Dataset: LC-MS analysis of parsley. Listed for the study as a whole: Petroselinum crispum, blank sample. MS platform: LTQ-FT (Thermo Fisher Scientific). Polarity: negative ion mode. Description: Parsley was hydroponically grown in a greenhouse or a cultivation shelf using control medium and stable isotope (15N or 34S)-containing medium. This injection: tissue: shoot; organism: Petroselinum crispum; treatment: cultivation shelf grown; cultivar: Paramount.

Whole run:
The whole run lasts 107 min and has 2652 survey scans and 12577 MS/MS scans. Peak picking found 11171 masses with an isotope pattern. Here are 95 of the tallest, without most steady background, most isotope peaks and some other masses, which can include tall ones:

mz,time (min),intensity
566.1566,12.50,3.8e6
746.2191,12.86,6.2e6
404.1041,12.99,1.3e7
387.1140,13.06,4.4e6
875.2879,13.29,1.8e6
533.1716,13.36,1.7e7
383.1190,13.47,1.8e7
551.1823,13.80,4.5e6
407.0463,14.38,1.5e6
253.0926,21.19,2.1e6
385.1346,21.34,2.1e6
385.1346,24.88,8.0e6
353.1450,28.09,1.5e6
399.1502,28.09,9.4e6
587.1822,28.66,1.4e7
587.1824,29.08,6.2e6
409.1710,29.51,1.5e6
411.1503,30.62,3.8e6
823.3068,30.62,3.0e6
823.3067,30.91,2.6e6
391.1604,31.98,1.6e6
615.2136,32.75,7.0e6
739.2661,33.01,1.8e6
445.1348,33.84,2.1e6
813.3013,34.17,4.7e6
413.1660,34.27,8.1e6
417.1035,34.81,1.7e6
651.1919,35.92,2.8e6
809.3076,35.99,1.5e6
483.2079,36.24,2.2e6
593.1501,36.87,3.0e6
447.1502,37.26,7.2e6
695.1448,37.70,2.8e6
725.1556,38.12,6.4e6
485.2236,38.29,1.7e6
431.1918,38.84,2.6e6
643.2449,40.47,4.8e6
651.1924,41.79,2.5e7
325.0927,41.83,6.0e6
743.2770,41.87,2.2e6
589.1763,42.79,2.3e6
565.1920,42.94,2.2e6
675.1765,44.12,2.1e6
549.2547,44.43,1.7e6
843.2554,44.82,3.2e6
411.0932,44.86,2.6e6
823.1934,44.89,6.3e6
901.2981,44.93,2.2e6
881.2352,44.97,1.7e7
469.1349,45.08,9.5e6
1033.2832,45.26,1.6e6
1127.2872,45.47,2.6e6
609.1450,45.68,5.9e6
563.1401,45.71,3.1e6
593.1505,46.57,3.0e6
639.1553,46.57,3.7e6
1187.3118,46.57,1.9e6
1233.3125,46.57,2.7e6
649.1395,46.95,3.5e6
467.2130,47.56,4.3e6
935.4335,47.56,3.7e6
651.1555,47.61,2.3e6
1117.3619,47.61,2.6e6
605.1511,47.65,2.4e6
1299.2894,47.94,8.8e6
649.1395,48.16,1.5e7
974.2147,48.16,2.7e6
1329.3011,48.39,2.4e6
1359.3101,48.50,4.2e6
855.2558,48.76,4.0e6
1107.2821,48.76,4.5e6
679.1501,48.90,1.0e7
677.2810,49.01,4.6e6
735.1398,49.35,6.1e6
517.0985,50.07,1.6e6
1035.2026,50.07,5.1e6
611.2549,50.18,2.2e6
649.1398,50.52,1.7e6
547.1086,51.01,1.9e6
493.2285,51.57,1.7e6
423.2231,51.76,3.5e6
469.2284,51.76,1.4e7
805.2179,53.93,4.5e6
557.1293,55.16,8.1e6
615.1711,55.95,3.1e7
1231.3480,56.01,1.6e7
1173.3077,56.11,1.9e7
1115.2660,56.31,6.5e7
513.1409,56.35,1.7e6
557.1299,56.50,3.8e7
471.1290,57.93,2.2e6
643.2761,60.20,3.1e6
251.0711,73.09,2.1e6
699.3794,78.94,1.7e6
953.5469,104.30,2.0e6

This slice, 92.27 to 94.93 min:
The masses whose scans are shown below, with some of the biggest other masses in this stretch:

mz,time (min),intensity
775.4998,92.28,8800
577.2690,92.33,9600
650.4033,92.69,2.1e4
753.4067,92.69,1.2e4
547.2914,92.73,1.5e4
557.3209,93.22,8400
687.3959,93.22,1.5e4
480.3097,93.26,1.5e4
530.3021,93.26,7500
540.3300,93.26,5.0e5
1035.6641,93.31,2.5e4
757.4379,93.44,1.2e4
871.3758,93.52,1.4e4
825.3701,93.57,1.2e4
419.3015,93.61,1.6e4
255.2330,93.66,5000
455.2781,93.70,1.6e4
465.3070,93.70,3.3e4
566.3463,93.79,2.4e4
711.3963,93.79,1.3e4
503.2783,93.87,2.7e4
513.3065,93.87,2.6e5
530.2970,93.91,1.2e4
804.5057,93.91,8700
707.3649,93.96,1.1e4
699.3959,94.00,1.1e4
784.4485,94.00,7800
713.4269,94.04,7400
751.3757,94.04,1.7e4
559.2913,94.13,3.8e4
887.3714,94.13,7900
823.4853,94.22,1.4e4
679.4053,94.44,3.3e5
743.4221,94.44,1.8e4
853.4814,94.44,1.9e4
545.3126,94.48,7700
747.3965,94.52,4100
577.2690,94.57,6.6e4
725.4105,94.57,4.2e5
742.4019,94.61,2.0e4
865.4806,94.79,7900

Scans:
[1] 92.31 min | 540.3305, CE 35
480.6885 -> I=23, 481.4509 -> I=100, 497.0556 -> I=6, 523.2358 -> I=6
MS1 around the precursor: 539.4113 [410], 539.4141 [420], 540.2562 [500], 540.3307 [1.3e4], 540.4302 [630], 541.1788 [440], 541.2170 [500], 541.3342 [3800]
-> Tentative composition C25H51NO9P-. Much of the strong signal is not assigned to this ion.

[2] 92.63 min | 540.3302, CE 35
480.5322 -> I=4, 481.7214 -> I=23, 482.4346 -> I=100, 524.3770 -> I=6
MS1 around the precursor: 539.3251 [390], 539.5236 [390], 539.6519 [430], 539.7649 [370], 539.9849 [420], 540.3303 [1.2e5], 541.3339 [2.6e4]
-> Tentative composition C25H51NO9P-. Much of the strong signal is not assigned to this ion.

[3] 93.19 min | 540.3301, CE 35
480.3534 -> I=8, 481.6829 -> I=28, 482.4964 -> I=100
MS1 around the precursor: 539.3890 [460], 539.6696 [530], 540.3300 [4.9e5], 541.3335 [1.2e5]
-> Tentative composition C25H51NO9P-. Much of the strong signal is not assigned to this ion.

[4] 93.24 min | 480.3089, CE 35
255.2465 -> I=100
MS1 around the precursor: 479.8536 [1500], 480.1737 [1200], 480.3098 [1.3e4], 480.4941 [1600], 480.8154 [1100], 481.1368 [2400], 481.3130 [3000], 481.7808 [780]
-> Tentative composition C23H47NO7P-. Another ion of the same compound would help confirm this. Much of the strong signal is not assigned to this ion.

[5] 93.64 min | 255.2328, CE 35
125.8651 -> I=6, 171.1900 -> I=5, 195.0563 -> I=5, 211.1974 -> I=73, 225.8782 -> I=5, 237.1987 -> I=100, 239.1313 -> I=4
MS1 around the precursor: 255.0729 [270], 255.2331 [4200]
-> Tentative composition C16H31O2-. Much of the strong signal is not assigned to this ion.

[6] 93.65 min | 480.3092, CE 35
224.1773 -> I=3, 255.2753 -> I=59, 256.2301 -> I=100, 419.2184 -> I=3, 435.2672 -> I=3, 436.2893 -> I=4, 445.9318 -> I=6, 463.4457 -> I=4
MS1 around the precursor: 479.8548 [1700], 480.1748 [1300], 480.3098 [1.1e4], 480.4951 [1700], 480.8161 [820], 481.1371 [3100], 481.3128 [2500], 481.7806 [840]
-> Tentative composition C23H47NO7P-. Another ion of the same compound would help confirm this.

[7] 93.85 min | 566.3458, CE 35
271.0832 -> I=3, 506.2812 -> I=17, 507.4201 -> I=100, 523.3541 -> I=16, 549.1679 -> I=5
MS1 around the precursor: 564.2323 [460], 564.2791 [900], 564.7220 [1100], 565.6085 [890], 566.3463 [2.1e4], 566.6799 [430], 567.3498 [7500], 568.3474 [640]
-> Tentative composition C27H53NO9P-. A better scan would help confirm this. Much of the strong signal is not assigned to this ion.

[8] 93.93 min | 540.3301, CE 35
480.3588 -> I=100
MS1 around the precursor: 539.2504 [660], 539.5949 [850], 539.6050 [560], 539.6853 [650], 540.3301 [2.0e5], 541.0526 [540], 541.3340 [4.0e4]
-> Tentative composition C25H51NO9P-. A better scan would help confirm this.

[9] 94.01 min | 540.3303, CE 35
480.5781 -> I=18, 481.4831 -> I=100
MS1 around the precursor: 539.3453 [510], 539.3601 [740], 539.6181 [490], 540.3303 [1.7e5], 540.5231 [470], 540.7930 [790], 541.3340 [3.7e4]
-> Tentative composition C25H51NO9P-. Much of the strong signal is not assigned to this ion.

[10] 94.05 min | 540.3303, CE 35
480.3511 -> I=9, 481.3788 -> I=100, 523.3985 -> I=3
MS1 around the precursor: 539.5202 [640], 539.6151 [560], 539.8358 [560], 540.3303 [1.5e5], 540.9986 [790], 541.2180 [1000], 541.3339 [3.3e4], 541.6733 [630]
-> Tentative composition C25H51NO9P-. Much of the strong signal is not assigned to this ion.

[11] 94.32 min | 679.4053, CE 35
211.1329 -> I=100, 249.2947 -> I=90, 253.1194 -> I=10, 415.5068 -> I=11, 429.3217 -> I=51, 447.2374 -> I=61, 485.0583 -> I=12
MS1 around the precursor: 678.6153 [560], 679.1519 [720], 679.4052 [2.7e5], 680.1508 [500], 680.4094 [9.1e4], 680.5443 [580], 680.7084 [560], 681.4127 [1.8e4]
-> Tentative composition C37H59O11-.

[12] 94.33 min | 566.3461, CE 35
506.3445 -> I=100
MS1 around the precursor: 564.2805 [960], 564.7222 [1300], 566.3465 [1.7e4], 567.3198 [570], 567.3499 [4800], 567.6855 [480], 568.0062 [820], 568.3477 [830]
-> Tentative composition C27H53NO9P-.

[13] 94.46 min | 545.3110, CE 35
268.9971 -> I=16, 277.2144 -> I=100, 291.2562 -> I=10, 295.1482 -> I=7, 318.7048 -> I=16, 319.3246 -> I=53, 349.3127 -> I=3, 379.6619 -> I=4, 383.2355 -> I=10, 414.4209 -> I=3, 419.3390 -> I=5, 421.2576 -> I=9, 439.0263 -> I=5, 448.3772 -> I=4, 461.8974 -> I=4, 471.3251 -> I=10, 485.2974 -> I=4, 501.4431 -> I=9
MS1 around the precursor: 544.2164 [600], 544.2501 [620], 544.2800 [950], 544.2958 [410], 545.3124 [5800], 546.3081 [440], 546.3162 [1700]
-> Candidate ion formulas, none certain: C25H46N4O7P- 0.54. Top candidate: [M-H]- of C25H47N4O7P. Under C25H46N4O7P-: peaks explained: 421.2576 C18H38N4O5P-, 419.3390 C24H43N4O2-, 277.2144 C13H29N2O4-, 268.9971 C9H6N2O6P-.

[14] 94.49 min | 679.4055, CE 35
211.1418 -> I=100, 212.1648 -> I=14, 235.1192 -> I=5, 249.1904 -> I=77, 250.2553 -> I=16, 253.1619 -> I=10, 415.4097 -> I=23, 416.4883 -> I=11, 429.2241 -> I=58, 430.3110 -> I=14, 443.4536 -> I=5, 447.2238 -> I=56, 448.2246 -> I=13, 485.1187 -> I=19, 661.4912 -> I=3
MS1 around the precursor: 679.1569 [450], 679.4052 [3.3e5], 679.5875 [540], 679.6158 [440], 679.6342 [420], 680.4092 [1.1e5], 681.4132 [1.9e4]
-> Tentative composition C37H59O11-. Another ion of the same compound would help confirm this. Much of the strong signal is not assigned to this ion.

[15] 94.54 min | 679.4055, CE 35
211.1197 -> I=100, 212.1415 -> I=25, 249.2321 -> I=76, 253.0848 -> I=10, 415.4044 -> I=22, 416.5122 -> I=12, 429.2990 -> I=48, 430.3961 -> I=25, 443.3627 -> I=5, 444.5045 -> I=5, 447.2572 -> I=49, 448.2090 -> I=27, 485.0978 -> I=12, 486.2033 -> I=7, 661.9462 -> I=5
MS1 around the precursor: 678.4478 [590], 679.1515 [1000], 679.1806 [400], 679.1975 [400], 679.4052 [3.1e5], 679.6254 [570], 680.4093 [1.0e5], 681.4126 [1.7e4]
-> Tentative composition C37H59O11-. Another ion of the same compound would help confirm this.

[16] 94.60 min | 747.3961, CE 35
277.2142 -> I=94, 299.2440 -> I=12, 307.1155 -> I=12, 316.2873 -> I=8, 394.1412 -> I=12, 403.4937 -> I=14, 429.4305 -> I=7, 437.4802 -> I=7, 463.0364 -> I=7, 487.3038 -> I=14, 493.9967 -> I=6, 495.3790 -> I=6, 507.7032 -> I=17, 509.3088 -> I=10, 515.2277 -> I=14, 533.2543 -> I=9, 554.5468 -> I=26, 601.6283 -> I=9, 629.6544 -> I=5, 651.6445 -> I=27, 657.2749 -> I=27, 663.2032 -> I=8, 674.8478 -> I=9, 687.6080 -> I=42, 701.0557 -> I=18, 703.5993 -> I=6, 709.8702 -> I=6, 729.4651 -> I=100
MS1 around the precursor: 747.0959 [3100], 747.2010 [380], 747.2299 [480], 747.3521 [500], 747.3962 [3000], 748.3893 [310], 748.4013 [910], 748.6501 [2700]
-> Tentative composition C38H60NaO13-. Another ion of the same compound would help confirm this. Much of the strong signal is not assigned to this ion. The spectrum may be mixed.

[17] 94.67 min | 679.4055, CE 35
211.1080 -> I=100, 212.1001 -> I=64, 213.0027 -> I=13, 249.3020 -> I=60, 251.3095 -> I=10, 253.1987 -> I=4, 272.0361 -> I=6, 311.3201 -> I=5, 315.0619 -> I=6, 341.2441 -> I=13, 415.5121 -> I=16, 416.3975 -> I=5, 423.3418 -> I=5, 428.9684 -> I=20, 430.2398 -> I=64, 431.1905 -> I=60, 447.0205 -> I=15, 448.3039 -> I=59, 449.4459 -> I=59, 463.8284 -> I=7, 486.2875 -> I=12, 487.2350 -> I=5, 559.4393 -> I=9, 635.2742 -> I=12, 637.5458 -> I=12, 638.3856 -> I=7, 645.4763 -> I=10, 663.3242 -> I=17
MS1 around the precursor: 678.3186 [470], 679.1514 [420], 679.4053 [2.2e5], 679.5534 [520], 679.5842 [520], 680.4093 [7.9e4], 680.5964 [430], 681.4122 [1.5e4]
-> Tentative composition C37H59O11-. Another ion of the same compound would help confirm this. Much of the strong signal is not assigned to this ion.

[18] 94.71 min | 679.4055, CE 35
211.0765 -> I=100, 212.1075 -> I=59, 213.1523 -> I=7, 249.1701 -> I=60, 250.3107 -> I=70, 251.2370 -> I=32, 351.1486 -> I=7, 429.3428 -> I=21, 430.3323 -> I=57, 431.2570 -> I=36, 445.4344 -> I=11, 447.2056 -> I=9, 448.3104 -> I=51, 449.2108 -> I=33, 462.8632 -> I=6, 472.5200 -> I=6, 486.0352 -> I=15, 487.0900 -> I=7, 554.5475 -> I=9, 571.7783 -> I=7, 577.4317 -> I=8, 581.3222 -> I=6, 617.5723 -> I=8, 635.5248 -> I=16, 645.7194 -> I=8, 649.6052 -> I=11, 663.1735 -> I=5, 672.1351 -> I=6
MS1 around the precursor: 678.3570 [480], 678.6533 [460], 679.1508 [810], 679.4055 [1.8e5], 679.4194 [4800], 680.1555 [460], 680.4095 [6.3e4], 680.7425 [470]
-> Tentative composition C37H59O11-. Another ion of the same compound would help confirm this.

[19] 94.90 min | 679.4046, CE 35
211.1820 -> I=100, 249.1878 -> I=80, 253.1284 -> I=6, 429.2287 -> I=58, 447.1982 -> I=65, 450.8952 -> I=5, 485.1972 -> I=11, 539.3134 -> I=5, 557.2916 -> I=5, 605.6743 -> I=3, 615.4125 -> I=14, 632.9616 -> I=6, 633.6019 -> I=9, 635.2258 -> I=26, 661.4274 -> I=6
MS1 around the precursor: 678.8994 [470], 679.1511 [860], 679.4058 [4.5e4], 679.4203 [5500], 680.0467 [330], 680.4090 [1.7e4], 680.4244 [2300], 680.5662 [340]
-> Tentative composition C37H59O11-. Another ion of the same compound would help confirm this.

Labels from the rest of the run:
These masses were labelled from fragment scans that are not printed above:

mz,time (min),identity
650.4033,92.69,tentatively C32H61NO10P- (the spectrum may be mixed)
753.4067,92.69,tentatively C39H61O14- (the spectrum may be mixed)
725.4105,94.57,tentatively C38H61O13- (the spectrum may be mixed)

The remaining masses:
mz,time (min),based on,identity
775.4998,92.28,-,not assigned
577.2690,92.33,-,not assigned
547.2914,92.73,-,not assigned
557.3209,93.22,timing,probably [M+NO3]- of the molecule that gives 540.3300 (tentatively C24H50NO7P)
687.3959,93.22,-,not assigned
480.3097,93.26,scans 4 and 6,tentatively C23H47NO7P- (the spectrum may be mixed)
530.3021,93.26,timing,probably [M+Cl]- of the molecule that gives 540.3300 (tentatively C24H50NO7P)
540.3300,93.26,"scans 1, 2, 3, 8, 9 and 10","tentatively C25H51NO9P- (the spectrum may be mixed), which with 530.3021 and 557.3209 fits [M+HCOO]- of C24H50NO7P"
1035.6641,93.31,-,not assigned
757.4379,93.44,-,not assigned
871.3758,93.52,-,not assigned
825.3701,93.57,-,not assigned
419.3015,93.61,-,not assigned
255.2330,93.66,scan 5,tentatively C16H31O2- (the spectrum may be mixed)
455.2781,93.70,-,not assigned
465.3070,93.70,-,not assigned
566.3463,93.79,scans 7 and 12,tentatively C27H53NO9P- (the spectrum may be mixed)
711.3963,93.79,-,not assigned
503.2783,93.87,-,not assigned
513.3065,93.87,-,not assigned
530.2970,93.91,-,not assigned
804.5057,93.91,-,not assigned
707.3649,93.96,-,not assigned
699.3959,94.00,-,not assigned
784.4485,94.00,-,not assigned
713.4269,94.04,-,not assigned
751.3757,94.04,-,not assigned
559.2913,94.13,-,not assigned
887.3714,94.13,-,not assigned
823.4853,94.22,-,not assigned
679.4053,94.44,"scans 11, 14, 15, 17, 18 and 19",tentatively C37H59O11-
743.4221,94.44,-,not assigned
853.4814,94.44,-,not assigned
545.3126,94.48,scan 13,not assigned
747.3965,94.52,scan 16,tentatively C38H60NaO13- (the spectrum may be mixed)
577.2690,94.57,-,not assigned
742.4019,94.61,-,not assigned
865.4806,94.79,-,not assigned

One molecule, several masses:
- At 93.26 min, 3 masses probably come from one molecule, C24H50NO7P: 540.3300 [M+HCOO]-, 530.3021 [M+Cl]- and 557.3209 [M+NO3]-.